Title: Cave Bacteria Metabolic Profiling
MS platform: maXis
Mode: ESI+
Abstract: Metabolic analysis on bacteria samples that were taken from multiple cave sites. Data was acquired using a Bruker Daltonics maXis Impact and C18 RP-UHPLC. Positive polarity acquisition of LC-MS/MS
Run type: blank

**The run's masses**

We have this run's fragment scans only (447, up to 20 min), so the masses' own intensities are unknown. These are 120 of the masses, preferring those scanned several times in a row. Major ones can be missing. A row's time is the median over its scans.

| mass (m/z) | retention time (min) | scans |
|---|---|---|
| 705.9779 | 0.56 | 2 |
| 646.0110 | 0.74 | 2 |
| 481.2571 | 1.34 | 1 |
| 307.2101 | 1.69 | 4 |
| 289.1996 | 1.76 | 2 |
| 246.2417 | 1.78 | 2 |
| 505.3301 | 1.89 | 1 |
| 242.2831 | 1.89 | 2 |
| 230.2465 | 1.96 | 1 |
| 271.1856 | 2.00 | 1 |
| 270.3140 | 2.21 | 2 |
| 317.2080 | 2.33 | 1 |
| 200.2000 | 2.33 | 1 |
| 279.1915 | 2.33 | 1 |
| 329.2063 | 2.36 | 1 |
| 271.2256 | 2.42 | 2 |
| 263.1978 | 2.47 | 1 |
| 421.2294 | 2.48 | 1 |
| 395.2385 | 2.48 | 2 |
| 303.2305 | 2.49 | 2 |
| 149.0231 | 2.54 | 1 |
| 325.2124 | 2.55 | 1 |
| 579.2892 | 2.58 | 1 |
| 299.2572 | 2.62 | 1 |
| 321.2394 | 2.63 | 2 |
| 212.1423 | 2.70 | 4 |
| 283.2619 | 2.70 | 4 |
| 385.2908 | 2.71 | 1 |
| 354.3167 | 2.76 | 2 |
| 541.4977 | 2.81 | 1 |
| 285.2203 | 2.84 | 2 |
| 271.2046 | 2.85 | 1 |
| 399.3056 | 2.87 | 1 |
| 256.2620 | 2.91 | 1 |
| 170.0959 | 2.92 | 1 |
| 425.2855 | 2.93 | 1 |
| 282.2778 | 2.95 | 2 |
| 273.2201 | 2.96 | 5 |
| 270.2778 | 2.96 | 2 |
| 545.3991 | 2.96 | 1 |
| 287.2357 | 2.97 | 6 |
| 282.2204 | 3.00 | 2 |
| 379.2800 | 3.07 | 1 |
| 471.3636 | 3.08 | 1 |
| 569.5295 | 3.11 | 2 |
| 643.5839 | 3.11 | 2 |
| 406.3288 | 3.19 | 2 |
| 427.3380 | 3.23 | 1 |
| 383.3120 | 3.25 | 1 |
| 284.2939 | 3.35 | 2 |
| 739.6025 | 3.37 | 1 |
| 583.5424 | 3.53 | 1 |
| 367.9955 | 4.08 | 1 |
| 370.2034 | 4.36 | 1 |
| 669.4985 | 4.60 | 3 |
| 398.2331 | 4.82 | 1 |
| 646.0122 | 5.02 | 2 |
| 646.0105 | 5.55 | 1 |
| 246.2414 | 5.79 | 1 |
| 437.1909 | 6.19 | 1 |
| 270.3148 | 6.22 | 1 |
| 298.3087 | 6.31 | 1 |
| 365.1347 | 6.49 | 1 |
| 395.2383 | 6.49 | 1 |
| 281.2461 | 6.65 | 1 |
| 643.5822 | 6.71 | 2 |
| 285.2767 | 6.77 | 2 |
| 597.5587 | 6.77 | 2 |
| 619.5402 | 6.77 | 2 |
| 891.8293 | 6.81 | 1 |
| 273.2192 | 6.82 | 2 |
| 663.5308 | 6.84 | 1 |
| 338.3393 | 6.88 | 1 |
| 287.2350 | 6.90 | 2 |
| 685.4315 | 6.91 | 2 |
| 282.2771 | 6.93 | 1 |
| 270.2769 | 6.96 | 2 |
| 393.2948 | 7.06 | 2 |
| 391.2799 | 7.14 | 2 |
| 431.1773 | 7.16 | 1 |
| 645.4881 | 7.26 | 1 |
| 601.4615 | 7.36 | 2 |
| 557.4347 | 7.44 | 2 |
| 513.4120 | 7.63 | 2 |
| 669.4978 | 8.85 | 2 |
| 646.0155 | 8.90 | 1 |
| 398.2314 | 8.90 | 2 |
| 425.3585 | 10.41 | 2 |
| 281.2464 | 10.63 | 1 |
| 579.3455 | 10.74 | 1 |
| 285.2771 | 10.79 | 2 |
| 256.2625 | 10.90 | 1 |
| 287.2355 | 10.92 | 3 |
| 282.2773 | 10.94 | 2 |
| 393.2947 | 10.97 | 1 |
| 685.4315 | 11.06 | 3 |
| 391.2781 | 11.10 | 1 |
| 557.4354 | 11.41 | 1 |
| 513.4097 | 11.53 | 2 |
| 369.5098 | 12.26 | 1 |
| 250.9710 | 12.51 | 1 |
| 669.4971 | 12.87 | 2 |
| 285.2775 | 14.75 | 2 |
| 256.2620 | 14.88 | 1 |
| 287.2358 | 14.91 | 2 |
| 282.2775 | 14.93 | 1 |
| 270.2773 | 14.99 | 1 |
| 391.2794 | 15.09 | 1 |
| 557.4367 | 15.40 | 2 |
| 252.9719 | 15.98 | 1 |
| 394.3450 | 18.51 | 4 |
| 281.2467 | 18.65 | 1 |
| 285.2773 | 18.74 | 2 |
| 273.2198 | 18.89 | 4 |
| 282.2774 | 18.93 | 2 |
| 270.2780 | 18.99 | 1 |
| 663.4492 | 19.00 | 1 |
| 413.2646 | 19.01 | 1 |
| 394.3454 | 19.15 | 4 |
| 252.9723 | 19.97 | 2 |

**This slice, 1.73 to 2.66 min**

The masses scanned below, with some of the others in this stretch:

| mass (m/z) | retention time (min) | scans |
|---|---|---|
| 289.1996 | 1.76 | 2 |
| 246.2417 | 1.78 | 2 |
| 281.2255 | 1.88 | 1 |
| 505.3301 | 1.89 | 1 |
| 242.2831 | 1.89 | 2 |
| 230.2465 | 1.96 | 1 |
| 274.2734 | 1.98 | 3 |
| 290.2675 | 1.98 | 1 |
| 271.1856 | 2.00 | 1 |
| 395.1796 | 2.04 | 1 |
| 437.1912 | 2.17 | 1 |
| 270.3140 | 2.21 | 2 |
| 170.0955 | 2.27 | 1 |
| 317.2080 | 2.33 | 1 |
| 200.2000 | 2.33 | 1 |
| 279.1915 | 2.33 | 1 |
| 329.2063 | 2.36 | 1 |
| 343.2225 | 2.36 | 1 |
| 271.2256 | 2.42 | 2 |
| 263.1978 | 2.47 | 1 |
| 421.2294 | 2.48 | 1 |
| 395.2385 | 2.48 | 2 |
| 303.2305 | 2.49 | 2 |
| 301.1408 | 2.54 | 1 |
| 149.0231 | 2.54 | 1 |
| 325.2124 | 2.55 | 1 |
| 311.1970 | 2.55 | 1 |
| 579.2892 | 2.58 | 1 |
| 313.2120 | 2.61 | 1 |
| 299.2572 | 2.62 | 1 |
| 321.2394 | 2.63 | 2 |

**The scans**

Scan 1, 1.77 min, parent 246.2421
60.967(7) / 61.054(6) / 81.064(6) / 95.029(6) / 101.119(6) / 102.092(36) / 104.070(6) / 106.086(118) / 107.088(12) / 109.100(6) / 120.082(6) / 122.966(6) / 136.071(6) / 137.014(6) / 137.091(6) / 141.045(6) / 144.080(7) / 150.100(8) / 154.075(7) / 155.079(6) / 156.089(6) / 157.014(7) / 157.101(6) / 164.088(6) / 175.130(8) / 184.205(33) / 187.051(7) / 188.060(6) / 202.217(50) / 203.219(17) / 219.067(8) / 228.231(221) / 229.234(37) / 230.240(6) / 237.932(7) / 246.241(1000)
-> Tentative composition C14H32NO2+. This scan alone may not settle the call. (p = 0.83).
Annotated peaks:
  102.092 C5H12NO+ (C9H20O lost)
  106.086 C4H12NO2+ (C10H20 lost)
  184.205 C12H26N+ (C2H6O2 lost)
  202.217 C12H28NO+ (C2H4O lost)
  228.231 C14H30NO+ (H2O lost)
  246.241 precursor
Candidates for C14H28O2 [M+NH4]+, with the chance of each:
  Myristic acid, CCCCCCCCCCCCCC(=O)O, p=0.13
  other, p=0.87

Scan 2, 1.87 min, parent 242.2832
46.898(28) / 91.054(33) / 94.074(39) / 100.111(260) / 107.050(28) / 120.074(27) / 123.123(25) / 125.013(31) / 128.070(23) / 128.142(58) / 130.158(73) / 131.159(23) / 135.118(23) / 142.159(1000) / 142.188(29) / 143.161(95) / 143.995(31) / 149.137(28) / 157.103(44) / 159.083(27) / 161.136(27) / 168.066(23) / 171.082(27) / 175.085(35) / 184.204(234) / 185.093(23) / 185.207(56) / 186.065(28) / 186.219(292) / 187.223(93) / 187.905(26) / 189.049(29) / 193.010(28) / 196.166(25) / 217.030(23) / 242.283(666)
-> Tentatively Tetrabutylammonium, CCCC[N+](CCCC)(CCCC)CCCC (C16H36N, [M]+). (p = 0.57). Class: Organonitrogen compounds. This scan alone may not settle the call.
Annotated peaks:
  100.111 C6H14N+ (C10H22 lost)
  128.142 C8H18N+ (C8H18 lost)
  130.158 C8H20N+ (C8H16 lost)
  142.159 C9H20N+ (C7H16 lost)
  242.283 precursor
Candidates for C16H36N [M]+, with the chance of each:
  Tetrabutylammonium, CCCC[N+](CCCC)(CCCC)CCCC, p=0.57
  tributyl(2-methylpropyl)azanium, CCCC[N+](CCCC)(CCCC)CC(C)C, p=0.06
  dibutyl-bis(2-methylpropyl)azanium, CCCC[N+](CCCC)(CC(C)C)CC(C)C, p=0.04
  dibutyl-ethyl-hexylazanium, CCCCCC[N+](CC)(CCCC)CCCC, p=0.03
  other, p=0.30

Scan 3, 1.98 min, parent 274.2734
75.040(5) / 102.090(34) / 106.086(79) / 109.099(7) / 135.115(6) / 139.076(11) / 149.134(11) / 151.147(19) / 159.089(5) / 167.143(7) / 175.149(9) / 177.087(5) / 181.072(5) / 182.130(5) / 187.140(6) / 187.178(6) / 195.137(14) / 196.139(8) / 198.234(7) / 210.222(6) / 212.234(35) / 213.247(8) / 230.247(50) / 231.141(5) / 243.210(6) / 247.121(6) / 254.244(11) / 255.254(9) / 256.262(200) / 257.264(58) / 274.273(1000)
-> [M+H]+ of C16H35NO2; a weak lead is Lauryldiethanolamine, CCCCCCCCCCCCN(CCO)CCO or something close to it. (p = 0.66).
Annotated peaks:
  102.090 C5H12NO+ (C11H24O lost)
  106.086 C4H12NO2+ (C12H24 lost)
  149.134 C11H17+
  230.247 C14H32NO+ (C2H4O lost)
  256.262 C16H34NO+ (H2O lost)
  274.273 precursor
Candidates, with the chance of each:
  Lauryldiethanolamine, CCCCCCCCCCCCN(CCO)CCO as [M+H]+, p=0.33
  Palmitic acid, CCCCCCCCCCCCCCCC(=O)O as [M+NH4]+, p=0.03
  other, p=0.64

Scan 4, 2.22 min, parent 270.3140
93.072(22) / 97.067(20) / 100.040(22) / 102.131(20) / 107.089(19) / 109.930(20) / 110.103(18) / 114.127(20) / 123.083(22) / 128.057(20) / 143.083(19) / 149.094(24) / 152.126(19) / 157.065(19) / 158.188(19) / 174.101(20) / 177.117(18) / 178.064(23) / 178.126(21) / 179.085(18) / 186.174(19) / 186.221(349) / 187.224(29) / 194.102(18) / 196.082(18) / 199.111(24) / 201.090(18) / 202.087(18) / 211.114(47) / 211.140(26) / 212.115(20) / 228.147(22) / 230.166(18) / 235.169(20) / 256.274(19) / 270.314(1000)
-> Tentative composition C18H40N+. (p = 0.71). Class: Organonitrogen compounds.
Annotated peaks:
  114.127 C7H16N+ (C11H24 lost)
  186.221 C12H28N+ (C6H12 lost)
  270.314 precursor

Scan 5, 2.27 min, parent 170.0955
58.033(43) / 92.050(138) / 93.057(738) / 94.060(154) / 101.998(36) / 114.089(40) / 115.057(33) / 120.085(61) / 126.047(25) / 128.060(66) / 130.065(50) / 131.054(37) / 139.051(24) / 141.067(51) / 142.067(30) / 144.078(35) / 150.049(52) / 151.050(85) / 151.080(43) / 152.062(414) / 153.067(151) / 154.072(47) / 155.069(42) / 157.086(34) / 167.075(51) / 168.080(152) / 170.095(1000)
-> Mass differences fit C6H6 to 92.050. Ranked ion formulas (unconfirmed): C12H12N+ 0.87. Under C12H12N+: fragments: 142.067 C10H8N+, 130.065 C9H8N+, 92.050 C6H6N+.

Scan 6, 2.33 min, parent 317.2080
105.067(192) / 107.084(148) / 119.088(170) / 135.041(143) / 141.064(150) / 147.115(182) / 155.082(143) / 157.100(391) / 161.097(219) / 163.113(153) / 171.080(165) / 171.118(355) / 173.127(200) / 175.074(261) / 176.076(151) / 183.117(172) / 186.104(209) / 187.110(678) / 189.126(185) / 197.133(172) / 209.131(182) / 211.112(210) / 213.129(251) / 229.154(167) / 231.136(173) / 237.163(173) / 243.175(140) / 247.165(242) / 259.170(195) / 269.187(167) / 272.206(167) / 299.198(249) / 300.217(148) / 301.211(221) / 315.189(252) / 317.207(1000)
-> Mass differences fit H2O to 299.198. Ranked ion formulas (unconfirmed): C18H30NaO3+ 0.27.

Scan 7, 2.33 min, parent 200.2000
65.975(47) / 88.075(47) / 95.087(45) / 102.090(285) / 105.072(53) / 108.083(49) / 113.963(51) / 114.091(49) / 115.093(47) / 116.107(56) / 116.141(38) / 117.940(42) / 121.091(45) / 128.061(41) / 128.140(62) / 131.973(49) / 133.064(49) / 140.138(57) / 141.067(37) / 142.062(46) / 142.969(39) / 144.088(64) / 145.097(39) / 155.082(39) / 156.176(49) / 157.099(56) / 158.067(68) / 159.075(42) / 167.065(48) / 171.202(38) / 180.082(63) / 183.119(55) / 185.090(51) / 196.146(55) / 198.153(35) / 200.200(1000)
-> Tentative composition C12H26NO+.

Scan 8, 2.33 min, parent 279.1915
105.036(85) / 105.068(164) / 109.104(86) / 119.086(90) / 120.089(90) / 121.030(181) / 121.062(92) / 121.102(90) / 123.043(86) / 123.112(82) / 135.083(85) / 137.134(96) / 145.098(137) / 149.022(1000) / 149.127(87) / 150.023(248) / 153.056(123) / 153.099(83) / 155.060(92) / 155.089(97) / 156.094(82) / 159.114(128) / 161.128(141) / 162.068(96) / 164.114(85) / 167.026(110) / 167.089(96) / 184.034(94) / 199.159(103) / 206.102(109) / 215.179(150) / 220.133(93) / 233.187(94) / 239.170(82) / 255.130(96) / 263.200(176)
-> Small ions: 149.127 C6H17N2O2+, 137.134 C10H17+, 121.102 C9H13+.

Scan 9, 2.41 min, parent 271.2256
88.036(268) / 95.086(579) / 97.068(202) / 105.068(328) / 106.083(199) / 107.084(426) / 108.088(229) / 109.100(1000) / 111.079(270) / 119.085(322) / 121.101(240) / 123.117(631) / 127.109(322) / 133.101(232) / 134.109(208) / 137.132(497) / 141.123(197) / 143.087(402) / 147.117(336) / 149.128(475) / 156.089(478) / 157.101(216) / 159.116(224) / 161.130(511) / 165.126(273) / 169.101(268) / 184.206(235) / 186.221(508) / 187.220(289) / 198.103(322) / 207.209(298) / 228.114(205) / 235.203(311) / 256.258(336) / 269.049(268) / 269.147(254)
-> Mass differences fit 2 H2O to 235.203, CH2O2 + H2O to 207.209. Ranked ion formulas (unconfirmed): C16H31O3+ 0.44.

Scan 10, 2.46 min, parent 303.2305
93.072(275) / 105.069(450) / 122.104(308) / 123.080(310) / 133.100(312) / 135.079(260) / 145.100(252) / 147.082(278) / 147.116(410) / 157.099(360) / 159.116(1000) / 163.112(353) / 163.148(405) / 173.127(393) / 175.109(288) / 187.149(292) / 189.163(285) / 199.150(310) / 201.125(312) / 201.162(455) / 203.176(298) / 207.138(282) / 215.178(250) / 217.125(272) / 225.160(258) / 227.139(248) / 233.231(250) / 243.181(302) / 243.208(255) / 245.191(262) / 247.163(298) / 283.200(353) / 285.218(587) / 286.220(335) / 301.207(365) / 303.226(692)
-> Mass differences fit H2O to 285.218, C2H4O2 to 243.208. Small ions: 93.072 C7H9+. Ranked ion formulas (unconfirmed): C15H31N2O4+ 0.09.

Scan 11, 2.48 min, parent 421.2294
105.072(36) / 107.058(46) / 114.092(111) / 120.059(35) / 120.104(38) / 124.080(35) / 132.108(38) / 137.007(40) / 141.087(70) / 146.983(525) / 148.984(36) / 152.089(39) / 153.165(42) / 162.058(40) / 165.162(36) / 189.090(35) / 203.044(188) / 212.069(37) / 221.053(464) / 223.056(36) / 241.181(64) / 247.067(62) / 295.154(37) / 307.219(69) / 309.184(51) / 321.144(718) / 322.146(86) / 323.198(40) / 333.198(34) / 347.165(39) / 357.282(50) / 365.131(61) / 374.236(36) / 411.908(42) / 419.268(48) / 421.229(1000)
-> Tentatively Tri(butoxyethyl)phosphate, CCCCOCCOP(=O)(OCCOCCCC)OCCOCCCC (C18H39O7P, [M+Na]+). (p = 0.61). Class: Organic phosphoric acids and derivatives.
Annotated peaks:
  141.087 C6H14NaO2+
  153.165 C11H21+
  203.044 C6H13NaO4P+
  241.181 C14H25O3+
  309.184 C14H30O5P+ (C4H9NaO2 lost)
  321.144 C12H27NaO6P+ (C6H12O lost)
  323.198 C15H32O5P+ (C3H7NaO2 lost)
  421.229 precursor
Candidates for C18H39O7P [M+Na]+, with the chance of each:
  Tri(butoxyethyl)phosphate, CCCCOCCOP(=O)(OCCOCCCC)OCCOCCCC, p=0.67
  other, p=0.33

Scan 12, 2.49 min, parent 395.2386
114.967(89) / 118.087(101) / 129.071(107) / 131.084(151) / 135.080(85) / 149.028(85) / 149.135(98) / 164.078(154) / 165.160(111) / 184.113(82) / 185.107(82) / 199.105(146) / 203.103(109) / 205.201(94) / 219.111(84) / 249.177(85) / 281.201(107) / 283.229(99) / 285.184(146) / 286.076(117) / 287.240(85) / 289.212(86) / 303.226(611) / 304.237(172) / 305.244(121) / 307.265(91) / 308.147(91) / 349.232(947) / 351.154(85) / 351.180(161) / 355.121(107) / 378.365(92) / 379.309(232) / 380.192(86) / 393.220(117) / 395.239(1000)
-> Mass differences fit CH2O2 to 349.232. Small ions: 118.087 C5H12NO2+. Ranked ion formulas (unconfirmed): C17H35N2O8+ 0.15.

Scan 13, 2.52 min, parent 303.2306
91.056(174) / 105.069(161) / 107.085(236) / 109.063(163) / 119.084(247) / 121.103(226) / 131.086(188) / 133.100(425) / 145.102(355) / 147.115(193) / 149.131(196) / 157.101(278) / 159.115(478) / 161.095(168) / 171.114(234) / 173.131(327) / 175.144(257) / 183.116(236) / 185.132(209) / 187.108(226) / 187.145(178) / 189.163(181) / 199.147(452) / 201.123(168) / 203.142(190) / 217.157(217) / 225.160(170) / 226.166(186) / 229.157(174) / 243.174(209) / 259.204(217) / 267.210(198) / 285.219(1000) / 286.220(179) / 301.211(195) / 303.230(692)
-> The ion is C20H31O2+. (p = 0.97).
Annotated peaks:
  91.056 C7H7+
  105.069 C8H9+ (C12H22O2 lost)
  107.085 C8H11+ (C12H20O2 lost)
  109.063 C7H9O+ (C13H22O lost)
  119.084 C9H11+ (C11H20O2 lost)
  121.103 C9H13+ (C11H18O2 lost)
  131.086 C10H11+ (C10H20O2 lost)
  133.100 C10H13+ (C10H18O2 lost)
  145.102 C11H13+ (C9H18O2 lost)
  157.101 C12H13+ (C8H18O2 lost)
  161.095 C11H13O+ (C9H18O lost)
  173.131 C13H17+ (C7H14O2 lost)
  185.132 C14H17+ (C6H14O2 lost)
  189.163 C14H21+ (C6H10O2 lost)
  199.147 C15H19+ (C5H12O2 lost)
  203.142 C14H19O+ (C6H12O lost)
  217.157 C15H21O+ (C5H10O lost)
  229.157 C16H21O+ (C4H10O lost)
  243.174 C17H23O+ (C3H8O lost)
  259.204 C18H27O+ (C2H4O lost)
  267.210 C20H27+ (2 H2O lost)
  285.219 C20H29O+ (H2O lost)
  303.230 precursor

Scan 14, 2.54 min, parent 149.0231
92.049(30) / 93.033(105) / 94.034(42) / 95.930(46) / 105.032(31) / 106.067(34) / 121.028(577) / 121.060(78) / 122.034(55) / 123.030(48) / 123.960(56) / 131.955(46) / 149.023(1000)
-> The ion is C8H5O3+. This scan alone may not settle the call. (p = 0.96).
Annotated peaks:
  93.033 C6H5O+ (C2O2 lost)
  121.028 C7H5O2+ (CO lost)
  149.023 precursor

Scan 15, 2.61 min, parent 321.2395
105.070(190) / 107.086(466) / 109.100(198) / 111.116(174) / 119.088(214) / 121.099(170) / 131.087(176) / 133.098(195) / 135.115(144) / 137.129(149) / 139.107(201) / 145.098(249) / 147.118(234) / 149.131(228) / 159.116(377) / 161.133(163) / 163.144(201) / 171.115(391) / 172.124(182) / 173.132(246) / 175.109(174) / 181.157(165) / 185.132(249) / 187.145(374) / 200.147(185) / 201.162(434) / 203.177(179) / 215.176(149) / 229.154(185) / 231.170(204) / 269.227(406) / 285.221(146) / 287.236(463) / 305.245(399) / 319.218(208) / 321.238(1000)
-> Mass differences fit 2 H2O to 285.221. Small ions: 111.116 C8H15+. Ranked ion formulas (unconfirmed): C18H34NaO3+ 0.10.

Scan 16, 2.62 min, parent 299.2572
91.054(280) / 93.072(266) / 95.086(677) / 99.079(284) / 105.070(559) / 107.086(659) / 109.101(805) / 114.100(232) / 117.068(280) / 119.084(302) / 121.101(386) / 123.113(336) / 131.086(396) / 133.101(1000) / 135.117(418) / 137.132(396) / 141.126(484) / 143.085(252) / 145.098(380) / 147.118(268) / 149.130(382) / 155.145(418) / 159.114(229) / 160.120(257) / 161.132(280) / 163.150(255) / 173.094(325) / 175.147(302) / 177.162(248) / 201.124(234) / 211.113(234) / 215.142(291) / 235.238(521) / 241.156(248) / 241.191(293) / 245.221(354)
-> Tentative composition C18H35O3+. Another ion of the same compound would help confirm this. (p = 0.61).
Annotated peaks:
  91.054 C7H7+
  93.072 C7H9+
  95.086 C7H11+
  99.079 C6H11O+
  105.070 C8H9+
  107.086 C8H11+
  109.101 C8H13+ (C10H22O3 lost)
  117.068 C9H9+
  119.084 C9H11+
  121.101 C9H13+
  131.086 C10H11+
  133.101 C10H13+
  135.117 C10H15+
  137.132 C10H17+ (C8H18O3 lost)
  141.126 C9H17O+ (C9H18O2 lost)
  147.118 C11H15+
  161.132 C12H17+
  163.150 C12H19+

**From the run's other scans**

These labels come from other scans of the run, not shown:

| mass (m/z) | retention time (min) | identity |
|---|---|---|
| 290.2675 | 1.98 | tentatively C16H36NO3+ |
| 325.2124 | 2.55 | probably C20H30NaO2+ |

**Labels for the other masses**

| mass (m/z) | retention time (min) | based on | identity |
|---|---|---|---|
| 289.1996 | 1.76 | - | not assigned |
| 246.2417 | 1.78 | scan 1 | tentatively C14H32NO2+ |
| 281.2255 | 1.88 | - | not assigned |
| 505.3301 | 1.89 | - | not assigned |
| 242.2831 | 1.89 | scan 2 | tentatively Tetrabutylammonium, C16H36N [M]+, usually a lab contaminant |
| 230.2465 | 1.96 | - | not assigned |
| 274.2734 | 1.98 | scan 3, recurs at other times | tentatively Lauryldiethanolamine or an isomer, C16H35NO2 [M+H]+, usually a lab contaminant (perhaps background, or a peak's tail) |
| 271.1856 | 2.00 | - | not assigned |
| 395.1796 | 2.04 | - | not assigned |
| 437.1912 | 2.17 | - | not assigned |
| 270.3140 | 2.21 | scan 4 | tentatively C18H40N+ |
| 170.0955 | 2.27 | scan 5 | not assigned |
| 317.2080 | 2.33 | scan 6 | not assigned |
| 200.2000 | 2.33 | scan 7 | tentatively C12H26NO+ |
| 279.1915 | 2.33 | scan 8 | not assigned |
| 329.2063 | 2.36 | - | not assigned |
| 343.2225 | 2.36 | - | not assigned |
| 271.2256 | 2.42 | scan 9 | not assigned |
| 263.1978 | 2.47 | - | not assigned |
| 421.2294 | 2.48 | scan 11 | tentatively Tri(butoxyethyl)phosphate, C18H39O7P [M+Na]+, usually a lab contaminant |
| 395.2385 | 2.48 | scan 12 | not assigned |
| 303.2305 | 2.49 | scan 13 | C20H31O2+ |
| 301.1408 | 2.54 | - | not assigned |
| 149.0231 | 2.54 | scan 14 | probably C8H5O3+ |
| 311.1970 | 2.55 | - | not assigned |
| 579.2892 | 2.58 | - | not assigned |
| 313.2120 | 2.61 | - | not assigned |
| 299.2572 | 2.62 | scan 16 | tentatively C18H35O3+ |
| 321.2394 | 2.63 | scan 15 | not assigned |